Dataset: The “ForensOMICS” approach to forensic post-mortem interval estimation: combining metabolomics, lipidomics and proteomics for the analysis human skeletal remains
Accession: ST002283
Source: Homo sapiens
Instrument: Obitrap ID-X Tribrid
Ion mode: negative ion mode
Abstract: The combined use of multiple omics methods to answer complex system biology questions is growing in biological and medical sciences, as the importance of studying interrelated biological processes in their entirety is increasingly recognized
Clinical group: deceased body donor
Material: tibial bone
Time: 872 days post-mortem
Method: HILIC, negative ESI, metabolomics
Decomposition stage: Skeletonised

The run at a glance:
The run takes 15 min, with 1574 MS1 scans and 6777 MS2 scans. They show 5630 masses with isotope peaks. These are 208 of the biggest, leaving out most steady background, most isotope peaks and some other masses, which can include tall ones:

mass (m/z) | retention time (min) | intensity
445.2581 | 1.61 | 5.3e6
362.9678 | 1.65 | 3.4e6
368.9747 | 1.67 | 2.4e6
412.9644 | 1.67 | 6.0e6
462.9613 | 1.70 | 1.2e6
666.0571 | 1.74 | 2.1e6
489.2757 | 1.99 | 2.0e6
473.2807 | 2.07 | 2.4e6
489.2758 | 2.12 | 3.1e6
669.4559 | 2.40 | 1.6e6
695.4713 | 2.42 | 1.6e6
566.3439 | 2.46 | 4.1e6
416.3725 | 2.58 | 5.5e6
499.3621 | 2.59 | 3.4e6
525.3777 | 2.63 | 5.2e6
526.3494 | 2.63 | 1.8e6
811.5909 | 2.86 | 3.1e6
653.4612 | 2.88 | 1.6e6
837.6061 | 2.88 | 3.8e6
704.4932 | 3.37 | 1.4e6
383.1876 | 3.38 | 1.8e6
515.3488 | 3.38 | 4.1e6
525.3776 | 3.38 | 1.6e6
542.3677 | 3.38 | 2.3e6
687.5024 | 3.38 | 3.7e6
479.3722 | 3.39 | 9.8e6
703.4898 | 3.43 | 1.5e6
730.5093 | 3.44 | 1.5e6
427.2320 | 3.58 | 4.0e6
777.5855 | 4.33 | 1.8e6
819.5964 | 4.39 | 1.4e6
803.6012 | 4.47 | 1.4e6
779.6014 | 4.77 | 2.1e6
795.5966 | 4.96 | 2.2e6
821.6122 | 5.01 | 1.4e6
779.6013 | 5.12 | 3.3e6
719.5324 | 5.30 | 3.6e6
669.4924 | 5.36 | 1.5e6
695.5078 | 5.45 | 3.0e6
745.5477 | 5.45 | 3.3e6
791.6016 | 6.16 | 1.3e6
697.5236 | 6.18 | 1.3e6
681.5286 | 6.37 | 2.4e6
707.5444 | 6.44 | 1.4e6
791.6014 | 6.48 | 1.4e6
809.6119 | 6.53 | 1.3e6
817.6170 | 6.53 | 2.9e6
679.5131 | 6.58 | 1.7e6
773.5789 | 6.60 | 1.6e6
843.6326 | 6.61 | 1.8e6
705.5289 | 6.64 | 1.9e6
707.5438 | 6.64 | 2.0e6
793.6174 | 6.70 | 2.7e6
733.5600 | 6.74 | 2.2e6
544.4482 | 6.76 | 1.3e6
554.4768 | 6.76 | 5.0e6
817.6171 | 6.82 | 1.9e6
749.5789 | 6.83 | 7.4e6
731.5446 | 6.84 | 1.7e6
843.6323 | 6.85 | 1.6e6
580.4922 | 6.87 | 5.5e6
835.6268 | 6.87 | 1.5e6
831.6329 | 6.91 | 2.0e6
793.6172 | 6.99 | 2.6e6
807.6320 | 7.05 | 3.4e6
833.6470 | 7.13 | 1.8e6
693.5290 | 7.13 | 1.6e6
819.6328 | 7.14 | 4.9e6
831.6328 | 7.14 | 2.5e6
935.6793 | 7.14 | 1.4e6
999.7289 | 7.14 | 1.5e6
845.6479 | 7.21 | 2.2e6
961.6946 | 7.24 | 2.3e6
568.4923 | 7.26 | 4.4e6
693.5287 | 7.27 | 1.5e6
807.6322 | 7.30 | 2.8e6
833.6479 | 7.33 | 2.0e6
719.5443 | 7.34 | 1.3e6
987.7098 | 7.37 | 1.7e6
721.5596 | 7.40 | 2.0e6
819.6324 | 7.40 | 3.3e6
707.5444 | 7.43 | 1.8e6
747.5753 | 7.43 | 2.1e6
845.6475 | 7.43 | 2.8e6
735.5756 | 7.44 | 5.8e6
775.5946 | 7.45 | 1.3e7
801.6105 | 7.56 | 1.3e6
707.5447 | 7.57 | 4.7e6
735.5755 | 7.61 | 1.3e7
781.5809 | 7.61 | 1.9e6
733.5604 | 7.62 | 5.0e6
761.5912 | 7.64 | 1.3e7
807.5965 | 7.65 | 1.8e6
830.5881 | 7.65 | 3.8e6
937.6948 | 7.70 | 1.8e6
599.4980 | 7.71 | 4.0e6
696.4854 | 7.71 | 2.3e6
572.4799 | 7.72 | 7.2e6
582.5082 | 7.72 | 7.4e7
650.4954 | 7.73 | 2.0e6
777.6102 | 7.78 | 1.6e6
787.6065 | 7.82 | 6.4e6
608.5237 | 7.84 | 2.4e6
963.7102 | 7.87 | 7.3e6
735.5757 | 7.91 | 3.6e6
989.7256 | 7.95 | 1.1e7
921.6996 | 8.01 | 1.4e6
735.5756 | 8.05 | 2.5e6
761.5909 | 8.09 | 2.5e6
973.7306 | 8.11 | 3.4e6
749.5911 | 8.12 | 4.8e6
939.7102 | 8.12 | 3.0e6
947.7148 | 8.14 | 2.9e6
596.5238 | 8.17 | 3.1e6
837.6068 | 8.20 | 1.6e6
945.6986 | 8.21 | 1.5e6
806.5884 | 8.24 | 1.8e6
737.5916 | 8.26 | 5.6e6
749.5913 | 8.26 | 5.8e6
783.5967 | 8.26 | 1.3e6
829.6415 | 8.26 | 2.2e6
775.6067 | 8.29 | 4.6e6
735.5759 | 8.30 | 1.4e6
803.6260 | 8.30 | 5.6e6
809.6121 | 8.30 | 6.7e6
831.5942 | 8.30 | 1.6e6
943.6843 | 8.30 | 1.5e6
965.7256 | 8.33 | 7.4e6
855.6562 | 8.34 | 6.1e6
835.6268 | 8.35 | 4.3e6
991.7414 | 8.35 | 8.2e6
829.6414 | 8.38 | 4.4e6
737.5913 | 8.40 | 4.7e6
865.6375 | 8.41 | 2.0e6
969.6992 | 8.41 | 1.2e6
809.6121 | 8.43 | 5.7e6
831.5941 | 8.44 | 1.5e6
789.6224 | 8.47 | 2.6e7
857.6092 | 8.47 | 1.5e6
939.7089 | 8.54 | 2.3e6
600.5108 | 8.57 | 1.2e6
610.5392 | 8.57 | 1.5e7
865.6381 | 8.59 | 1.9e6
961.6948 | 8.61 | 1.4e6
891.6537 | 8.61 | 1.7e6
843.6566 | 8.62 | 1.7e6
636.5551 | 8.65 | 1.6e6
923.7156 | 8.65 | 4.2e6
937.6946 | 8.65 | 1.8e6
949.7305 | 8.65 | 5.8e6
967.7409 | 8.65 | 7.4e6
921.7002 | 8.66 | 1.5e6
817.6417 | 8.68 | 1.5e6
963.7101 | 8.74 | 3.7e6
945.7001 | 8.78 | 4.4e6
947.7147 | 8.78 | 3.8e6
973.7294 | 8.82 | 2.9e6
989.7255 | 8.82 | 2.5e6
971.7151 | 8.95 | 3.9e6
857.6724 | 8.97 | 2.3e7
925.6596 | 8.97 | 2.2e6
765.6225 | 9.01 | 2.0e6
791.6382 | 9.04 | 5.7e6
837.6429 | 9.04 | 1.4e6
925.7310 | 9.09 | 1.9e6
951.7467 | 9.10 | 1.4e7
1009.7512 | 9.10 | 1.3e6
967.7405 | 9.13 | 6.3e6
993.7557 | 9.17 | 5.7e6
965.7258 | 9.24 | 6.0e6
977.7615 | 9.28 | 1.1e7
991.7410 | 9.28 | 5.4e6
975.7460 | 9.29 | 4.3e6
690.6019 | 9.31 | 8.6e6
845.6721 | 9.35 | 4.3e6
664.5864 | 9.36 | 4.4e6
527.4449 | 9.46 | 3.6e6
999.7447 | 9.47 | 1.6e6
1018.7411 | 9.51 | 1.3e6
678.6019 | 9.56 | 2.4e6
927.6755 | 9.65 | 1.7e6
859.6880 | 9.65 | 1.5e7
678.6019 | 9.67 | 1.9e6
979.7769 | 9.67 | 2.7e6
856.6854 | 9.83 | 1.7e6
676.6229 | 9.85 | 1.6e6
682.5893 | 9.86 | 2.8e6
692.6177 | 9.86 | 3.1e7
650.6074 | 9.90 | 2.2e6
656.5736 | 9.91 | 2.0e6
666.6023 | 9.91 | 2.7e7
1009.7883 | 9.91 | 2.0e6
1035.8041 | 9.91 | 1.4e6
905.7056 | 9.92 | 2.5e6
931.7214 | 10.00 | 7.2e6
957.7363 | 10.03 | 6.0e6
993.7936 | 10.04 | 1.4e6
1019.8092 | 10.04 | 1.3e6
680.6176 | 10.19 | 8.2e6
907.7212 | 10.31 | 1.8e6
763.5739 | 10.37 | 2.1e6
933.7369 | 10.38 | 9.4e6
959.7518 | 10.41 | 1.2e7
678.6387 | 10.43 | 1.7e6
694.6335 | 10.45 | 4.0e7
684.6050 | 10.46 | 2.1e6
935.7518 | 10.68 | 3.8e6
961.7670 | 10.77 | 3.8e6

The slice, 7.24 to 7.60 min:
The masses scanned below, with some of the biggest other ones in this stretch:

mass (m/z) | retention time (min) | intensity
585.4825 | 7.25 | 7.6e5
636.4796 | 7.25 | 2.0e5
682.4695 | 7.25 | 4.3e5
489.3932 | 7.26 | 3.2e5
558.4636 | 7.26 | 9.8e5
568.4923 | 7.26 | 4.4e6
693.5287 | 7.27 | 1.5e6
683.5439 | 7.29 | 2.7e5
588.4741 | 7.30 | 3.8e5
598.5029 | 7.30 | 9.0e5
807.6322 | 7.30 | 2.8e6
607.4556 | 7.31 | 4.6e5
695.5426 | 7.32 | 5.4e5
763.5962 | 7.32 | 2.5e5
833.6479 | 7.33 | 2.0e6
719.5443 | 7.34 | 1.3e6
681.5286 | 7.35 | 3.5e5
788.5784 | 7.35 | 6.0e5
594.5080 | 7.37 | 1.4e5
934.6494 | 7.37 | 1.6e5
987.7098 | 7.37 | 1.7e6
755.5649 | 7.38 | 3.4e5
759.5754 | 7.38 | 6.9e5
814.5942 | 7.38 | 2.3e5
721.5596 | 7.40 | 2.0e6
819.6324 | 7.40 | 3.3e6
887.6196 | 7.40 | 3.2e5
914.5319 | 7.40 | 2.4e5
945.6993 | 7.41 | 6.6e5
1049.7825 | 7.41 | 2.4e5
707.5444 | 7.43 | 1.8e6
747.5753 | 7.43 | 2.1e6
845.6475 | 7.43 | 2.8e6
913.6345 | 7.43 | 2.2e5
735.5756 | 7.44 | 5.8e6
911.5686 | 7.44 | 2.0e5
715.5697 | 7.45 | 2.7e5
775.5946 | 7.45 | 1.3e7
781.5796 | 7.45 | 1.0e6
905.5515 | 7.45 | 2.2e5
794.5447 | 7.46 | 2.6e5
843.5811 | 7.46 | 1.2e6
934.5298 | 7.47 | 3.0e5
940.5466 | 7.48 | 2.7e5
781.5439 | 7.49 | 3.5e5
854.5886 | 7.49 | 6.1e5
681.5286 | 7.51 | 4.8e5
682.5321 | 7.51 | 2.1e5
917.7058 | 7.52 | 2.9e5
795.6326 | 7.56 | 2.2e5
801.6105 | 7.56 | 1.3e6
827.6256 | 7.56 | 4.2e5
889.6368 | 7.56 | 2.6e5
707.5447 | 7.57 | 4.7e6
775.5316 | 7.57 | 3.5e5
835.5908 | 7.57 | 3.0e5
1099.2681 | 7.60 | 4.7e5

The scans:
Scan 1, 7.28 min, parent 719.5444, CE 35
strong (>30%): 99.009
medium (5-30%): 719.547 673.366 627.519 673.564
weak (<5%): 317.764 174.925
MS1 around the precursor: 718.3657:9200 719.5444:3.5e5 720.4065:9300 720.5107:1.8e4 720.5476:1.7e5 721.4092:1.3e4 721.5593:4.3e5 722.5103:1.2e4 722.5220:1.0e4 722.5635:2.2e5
Tentative composition C43H75O8-.
Peak assignments: 99.009 C4H3O3-; 627.519 C37H71O7- (loss of C6H4O); 719.547 precursor

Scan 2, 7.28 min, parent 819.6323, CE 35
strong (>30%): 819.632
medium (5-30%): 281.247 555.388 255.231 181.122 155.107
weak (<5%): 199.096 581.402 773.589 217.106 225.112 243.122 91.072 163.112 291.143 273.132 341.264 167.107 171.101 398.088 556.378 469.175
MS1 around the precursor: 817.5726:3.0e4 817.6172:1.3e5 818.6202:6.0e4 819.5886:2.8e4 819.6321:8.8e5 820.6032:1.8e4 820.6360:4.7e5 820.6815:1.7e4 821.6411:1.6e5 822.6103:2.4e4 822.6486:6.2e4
Tentative composition C49H87O9-.
Peak assignments: 155.107 C9H15O2-; 163.112 C11H15O-; 167.107 C10H15O2-; 171.101 C9H15O3-; 181.122 C11H17O2-; 199.096 C10H15O4-; 217.106 C10H17O5-; 225.112 C12H17O4-; 243.122 C12H19O5-; 255.231 C16H31O2-; 273.132 C13H21O6-; 281.247 C18H33O2-; 291.143 C13H23O7-; 555.388 C31H55O8-; 581.402 C33H57O8-; 773.589 C47H81O8- (loss of C2H6O); 819.632 precursor

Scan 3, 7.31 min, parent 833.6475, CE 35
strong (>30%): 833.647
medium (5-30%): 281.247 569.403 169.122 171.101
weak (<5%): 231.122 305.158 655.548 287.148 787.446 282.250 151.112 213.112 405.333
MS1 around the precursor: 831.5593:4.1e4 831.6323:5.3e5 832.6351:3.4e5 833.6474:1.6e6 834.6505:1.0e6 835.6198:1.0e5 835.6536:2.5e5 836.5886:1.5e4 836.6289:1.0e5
Tentative composition C50H89O9-.
Peak assignments: 169.122 C10H17O2-; 171.101 C9H15O3-; 231.122 C11H19O5-; 281.247 C18H33O2-; 287.148 C14H23O6-; 305.158 C14H25O7-; 569.403 C32H57O8-; 655.548 C39H75O7- (loss of C11H14O2); 833.647 precursor

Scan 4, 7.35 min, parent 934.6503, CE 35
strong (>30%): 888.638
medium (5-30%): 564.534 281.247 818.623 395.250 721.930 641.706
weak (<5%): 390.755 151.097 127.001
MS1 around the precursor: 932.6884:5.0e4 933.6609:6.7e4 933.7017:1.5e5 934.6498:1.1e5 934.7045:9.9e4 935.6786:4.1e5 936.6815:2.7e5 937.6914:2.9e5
Likely formula C52H92NO8P ([M+HCOO]-, ion C53H93NO10P-).
Peak assignments: 151.097 C6H15O4-; 281.247 C18H33O2-; 564.534 C36H70NO3-; 888.638 C52H91NO8P- (loss of CH2O2)

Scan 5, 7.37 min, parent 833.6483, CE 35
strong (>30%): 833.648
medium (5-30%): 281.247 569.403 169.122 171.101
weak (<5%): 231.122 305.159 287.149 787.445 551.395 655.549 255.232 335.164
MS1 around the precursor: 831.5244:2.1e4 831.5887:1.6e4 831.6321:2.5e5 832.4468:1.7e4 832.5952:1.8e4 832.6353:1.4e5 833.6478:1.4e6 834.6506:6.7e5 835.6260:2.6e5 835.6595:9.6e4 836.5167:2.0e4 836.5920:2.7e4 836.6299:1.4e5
Tentative composition C50H89O9-.
Peak assignments: 169.122 C10H17O2-; 171.101 C9H15O3-; 231.122 C11H19O5-; 281.247 C18H33O2-; 287.149 C14H23O6-; 305.159 C14H25O7-; 551.395 C32H55O7-; 569.403 C32H57O8-; 833.648 precursor

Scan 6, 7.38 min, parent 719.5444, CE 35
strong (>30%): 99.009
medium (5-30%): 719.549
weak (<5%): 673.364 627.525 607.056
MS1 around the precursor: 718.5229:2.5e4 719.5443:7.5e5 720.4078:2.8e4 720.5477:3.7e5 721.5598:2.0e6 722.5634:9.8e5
Tentative composition C43H75O8-.
Peak assignments: 99.009 C4H3O3-; 719.549 precursor

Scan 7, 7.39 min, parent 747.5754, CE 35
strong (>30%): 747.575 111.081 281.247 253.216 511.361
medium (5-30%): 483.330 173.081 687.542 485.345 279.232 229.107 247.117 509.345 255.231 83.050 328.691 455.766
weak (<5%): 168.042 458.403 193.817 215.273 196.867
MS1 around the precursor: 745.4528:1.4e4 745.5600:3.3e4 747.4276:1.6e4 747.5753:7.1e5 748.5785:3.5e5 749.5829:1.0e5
Likely formula C45H80O8 ([M-H]-, ion C45H79O8-). Likely class: Glycerolipids.
Peak assignments: 83.050 C5H7O-; 111.081 C7H11O-; 173.081 C8H13O4-; 229.107 C11H17O5-; 247.117 C11H19O6-; 253.216 C16H29O2-; 255.231 C16H31O2-; 279.232 C18H31O2-; 281.247 C18H33O2-; 483.330 C27H47O7-; 485.345 C27H49O7-; 509.345 C29H49O7-; 511.361 C29H51O7-; 747.575 precursor

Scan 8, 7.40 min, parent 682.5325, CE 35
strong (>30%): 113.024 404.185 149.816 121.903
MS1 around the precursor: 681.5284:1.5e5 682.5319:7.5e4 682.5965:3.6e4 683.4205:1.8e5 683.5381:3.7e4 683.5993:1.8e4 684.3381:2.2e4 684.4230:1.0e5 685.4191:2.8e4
Reads as inorganic or metal-containing ion. A better scan would help confirm this.

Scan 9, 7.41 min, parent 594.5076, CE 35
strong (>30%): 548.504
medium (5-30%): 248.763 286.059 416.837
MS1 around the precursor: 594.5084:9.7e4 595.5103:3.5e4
Tentative composition C36H68NO5-.
Peak assignments: 548.504 C35H66NO3- (loss of CH2O2)

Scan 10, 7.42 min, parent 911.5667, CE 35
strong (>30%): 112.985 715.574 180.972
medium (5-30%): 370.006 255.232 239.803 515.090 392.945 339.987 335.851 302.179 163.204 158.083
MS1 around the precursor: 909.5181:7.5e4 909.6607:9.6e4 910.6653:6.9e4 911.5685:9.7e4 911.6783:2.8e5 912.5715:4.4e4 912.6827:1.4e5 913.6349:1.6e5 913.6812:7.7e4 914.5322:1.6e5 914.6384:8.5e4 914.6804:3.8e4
Tentative composition C49H84O13P-. Much of the strong signal is not assigned to this ion. The spectrum may be mixed.

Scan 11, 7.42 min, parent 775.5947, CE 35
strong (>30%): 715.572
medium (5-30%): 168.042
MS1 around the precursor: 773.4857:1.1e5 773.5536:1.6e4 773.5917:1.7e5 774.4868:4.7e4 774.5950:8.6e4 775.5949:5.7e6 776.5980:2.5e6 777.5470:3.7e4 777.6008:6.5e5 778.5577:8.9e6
Lipid SM 36:1;O2 (C41H83N2O6P, [M+HCOO]-); chains and positions are not fixed.
Peak assignments: 168.042 C4H11NO4P-; 715.572 C40H80N2O6P- (loss of C2H4O2)

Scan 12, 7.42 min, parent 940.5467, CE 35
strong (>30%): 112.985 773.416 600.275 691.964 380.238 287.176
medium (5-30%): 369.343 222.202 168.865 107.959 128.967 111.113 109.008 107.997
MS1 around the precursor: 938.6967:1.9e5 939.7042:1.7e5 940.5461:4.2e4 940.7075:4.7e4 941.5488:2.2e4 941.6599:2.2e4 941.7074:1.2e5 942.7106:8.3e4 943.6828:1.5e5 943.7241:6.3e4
Tentative composition C52H78NO14-. A better scan would help confirm this. Much of the strong signal is not assigned to this ion. The spectrum may be mixed.

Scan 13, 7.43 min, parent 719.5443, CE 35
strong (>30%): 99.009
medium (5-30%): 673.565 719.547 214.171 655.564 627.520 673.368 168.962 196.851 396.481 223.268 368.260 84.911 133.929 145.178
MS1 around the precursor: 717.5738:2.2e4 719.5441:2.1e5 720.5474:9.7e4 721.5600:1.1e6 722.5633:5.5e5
Tentative composition C43H75O8-.
Peak assignments: 99.009 C4H3O3-; 627.520 C37H71O7- (loss of C6H4O); 719.547 precursor

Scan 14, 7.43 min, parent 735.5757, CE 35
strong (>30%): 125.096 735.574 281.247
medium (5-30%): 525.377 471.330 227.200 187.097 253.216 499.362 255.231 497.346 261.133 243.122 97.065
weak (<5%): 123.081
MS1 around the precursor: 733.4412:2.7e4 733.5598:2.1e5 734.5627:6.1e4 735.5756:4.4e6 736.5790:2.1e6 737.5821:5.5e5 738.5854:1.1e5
Tentative composition C44H79O8-.
Peak assignments: 97.065 C6H9O-; 125.096 C8H13O-; 187.097 C9H15O4-; 227.200 C14H27O2-; 243.122 C12H19O5-; 253.216 C16H29O2-; 255.231 C16H31O2-; 261.133 C12H21O6-; 281.247 C18H33O2-; 471.330 C26H47O7-; 497.346 C28H49O7-; 499.362 C28H51O7-; 525.377 C30H53O7-; 735.574 precursor

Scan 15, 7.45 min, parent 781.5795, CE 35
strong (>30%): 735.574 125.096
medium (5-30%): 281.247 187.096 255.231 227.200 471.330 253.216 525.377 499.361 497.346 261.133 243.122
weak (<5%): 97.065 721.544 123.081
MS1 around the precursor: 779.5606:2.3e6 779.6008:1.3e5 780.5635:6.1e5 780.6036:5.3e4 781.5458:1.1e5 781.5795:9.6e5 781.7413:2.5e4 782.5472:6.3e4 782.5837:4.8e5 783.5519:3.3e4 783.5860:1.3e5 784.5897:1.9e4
Tentative composition C45H81O10-.
Peak assignments: 125.096 C8H13O-; 187.096 C9H15O4-; 227.200 C14H27O2-; 243.122 C12H19O5-; 253.216 C16H29O2-; 255.231 C16H31O2-; 261.133 C12H21O6-; 281.247 C18H33O2-; 471.330 C26H47O7-; 497.346 C28H49O7-; 499.361 C28H51O7-; 525.377 C30H53O7-; 735.574 C44H79O8- (loss of CH2O2)

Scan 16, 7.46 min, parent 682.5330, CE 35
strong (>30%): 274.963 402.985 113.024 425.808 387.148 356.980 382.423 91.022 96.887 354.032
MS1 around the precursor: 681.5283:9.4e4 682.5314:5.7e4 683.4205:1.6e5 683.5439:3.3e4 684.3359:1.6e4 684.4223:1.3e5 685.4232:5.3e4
Reads as inorganic or metal-containing ion. A better scan would help confirm this.

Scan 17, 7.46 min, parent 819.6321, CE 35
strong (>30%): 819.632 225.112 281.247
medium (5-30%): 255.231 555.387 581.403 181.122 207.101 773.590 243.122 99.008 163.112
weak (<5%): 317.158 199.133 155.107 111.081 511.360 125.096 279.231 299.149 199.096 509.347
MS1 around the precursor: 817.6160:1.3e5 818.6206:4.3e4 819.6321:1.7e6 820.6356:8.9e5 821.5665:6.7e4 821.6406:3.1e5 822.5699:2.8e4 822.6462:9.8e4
Tentative composition C49H87O9-.
Peak assignments: 99.008 C4H3O3-; 111.081 C7H11O-; 125.096 C8H13O-; 155.107 C9H15O2-; 163.112 C11H15O-; 181.122 C11H17O2-; 199.096 C10H15O4-; 199.133 C11H19O3-; 207.101 C12H15O3-; 225.112 C12H17O4-; 243.122 C12H19O5-; 255.231 C16H31O2-; 279.231 C18H31O2-; 281.247 C18H33O2-; 299.149 C15H23O6-; 317.158 C15H25O7-; 509.347 C29H49O7-; 511.360 C29H51O7-; 555.387 C31H55O8-; 581.403 C33H57O8-; 773.590 C47H81O8- (loss of C2H6O); 819.632 precursor

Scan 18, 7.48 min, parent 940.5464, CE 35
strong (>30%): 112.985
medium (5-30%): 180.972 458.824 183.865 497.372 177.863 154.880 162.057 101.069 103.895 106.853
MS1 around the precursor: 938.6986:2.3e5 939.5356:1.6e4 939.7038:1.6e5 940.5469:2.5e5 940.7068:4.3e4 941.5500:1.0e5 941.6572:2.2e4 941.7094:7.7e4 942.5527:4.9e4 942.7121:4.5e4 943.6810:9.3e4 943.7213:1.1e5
Tentative composition C52H78NO14-. A better scan would help confirm this. Much of the strong signal is not assigned to this ion.

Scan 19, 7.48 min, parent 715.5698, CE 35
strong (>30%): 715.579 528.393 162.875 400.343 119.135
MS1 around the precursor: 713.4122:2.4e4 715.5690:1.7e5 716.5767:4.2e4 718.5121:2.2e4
Appears at about the same time as scan 11, whose fragments include this mass, so it may be a piece formed before the scan. Without that clue: The ion is C40H80N2O6P-. This ion alone may not settle the call.

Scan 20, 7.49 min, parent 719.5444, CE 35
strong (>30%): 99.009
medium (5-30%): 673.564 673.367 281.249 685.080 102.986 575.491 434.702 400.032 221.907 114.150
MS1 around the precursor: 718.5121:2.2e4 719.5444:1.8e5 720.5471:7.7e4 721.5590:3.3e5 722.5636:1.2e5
Tentative composition C43H75O8-.
Peak assignments: 99.009 C4H3O3-; 281.249 C18H33O2-; 575.491 C33H67O7- (loss of C10H8O)

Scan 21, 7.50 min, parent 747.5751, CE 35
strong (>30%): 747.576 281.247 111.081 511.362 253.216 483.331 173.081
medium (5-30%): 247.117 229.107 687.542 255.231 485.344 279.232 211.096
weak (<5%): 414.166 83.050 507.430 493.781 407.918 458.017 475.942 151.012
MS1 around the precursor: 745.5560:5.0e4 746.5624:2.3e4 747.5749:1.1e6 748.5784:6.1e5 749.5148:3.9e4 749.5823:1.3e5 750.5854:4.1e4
Likely formula C45H80O8 ([M-H]-, ion C45H79O8-). Likely class: Glycerolipids.
Peak assignments: 83.050 C5H7O-; 111.081 C7H11O-; 173.081 C8H13O4-; 211.096 C11H15O4-; 229.107 C11H17O5-; 247.117 C11H19O6-; 253.216 C16H29O2-; 255.231 C16H31O2-; 279.232 C18H31O2-; 281.247 C18H33O2-; 483.331 C27H47O7-; 485.344 C27H49O7-; 511.362 C29H51O7-; 747.576 precursor

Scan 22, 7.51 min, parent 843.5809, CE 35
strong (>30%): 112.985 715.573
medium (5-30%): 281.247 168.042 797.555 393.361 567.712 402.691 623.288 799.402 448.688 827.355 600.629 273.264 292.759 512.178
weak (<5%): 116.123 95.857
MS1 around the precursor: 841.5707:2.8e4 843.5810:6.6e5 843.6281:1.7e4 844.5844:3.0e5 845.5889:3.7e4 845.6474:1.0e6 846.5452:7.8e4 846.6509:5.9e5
Comes out with scan 11, and the two masses fit one molecule, C41H83N2O6P, as [M+HCOO]- there and [M+HCOO+HCOONa]- here. So this ion is probably C43H85N2NaO10P-.
Peak assignments: 112.985 C2H2NaO4-

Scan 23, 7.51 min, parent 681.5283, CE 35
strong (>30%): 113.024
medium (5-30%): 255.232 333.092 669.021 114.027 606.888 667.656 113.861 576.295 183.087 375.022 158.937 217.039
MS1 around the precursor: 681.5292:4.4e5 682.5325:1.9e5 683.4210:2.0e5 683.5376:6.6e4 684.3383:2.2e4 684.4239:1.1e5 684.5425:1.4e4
Reads as inorganic or metal-containing ion. A better scan would help confirm this.

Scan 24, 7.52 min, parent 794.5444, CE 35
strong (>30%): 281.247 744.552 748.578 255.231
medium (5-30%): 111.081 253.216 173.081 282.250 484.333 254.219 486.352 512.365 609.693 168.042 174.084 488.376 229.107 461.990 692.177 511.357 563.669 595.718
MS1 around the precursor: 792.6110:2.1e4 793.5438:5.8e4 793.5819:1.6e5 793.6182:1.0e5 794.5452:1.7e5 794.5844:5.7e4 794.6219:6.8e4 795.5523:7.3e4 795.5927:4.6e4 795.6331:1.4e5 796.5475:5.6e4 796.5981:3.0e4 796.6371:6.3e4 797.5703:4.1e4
A weak lead: PC 34:1, C42H82NO8P, [M+Cl]-.
Peak assignments: 111.081 C7H11O-; 173.081 C8H13O4-; 229.107 C11H17O5-; 253.216 C16H29O2-; 255.231 C16H31O2-; 281.247 C18H33O2-; 484.333 C24H52ClNO4P-; 486.352 C23H53NO7P-; 511.357 C30H52ClO4-; 512.365 C26H56ClNO4P-

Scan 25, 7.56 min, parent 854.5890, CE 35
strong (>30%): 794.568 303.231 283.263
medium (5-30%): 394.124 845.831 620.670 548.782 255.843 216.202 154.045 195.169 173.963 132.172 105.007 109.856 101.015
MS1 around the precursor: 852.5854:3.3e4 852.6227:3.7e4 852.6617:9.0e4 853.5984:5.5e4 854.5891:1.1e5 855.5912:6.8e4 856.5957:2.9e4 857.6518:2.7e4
PC 18:0_20:4, C46H84NO8P, [M+HCOO]-; phosphatidylcholine by its class-specific fragments.
Peak assignments: 283.263 C18H35O2-; 303.231 C20H31O2-; 794.568 C45H81NO8P- (loss of C2H4O2)

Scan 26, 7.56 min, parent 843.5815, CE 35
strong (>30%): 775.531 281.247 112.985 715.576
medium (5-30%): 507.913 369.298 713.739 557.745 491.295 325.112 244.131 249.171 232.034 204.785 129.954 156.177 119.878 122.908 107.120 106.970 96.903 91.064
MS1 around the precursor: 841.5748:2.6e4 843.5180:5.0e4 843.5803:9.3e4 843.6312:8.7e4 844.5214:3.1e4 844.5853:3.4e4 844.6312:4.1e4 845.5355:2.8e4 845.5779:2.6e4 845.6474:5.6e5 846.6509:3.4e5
Elutes with scan 11, and the two masses fit one molecule, C41H83N2O6P, as [M+HCOO]- there and [M+HCOO+HCOONa]- here. So this ion is probably C43H85N2NaO10P-.
Peak assignments: 112.985 C2H2NaO4-; 232.034 C6H12NNaO5P-

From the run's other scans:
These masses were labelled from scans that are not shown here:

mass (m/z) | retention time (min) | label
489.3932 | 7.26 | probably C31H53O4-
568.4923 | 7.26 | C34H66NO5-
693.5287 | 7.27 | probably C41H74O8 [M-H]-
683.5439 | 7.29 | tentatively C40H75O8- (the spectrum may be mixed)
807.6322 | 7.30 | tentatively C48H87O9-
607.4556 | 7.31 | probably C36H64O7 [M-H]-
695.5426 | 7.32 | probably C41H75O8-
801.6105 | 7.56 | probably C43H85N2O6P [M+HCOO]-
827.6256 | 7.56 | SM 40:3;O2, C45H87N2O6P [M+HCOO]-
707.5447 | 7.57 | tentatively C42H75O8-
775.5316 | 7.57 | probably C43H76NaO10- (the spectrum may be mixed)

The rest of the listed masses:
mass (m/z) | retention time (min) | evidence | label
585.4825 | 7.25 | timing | probably [M+NO3]- of the molecule that gives 568.4923 (C33H65NO3)
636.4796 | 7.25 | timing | probably [M+HCOO+HCOONa]- of the molecule that gives 568.4923 (C33H65NO3)
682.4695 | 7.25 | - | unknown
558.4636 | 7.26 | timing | probably [M+Cl]- of the molecule that gives 568.4923 (C33H65NO3)
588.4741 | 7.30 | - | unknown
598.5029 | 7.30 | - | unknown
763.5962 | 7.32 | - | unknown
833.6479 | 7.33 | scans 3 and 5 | tentatively C50H89O9-
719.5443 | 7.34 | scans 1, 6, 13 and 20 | tentatively C43H75O8-
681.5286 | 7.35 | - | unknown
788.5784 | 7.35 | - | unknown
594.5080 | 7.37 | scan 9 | tentatively C36H68NO5-
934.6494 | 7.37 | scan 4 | probably C52H92NO8P [M+HCOO]-
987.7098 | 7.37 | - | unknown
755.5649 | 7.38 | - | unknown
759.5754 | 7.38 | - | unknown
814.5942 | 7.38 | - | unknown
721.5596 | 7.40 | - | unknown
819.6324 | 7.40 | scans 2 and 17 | tentatively C49H87O9-
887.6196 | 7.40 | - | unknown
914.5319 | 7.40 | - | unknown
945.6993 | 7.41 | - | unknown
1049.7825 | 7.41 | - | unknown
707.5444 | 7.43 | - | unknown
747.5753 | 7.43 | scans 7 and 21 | probably C45H80O8 [M-H]-
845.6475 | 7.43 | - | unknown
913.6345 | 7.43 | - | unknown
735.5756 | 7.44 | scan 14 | tentatively C44H79O8-
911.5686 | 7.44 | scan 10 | tentatively C49H84O13P- (the spectrum may be mixed)
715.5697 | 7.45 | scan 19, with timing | C40H80N2O6P-, probably an in-source fragment of the molecule that gives 775.5946 (SM 36:1;O2)
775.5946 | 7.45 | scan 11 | SM 36:1;O2, C41H83N2O6P [M+HCOO]-
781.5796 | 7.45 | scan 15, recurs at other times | tentatively C45H81O10- (perhaps background, or a peak's tail)
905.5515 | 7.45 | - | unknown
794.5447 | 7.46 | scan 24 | tentatively PC 34:1, C42H82NO8P [M+Cl]-
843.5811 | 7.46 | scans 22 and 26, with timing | probably [M+HCOO+HCOONa]- of the molecule that gives 775.5946 (SM 36:1;O2)
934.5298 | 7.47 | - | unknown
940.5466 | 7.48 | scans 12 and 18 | tentatively C52H78NO14- (the spectrum may be mixed)
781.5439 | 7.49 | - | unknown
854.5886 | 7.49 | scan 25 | PC 18:0_20:4, C46H84NO8P [M+HCOO]-
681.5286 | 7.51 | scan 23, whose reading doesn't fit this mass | unknown
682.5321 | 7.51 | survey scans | probably an isotope peak of 681.5286
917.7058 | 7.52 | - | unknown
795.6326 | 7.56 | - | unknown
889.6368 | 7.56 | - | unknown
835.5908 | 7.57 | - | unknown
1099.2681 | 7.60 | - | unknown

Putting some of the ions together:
- At 7.26 min, 4 masses probably come from one molecule, C33H65NO3: 568.4923 [M+HCOO]-, 558.4636 [M+Cl]-, 585.4825 [M+NO3]- and 636.4796 [M+HCOO+HCOONa]-.
- At 7.45 min, 3 masses probably come from one molecule, SM 36:1;O2 (C41H83N2O6P): 775.5946 [M+HCOO]-, 843.5811 [M+HCOO+HCOONa]- and 715.5697 fragment.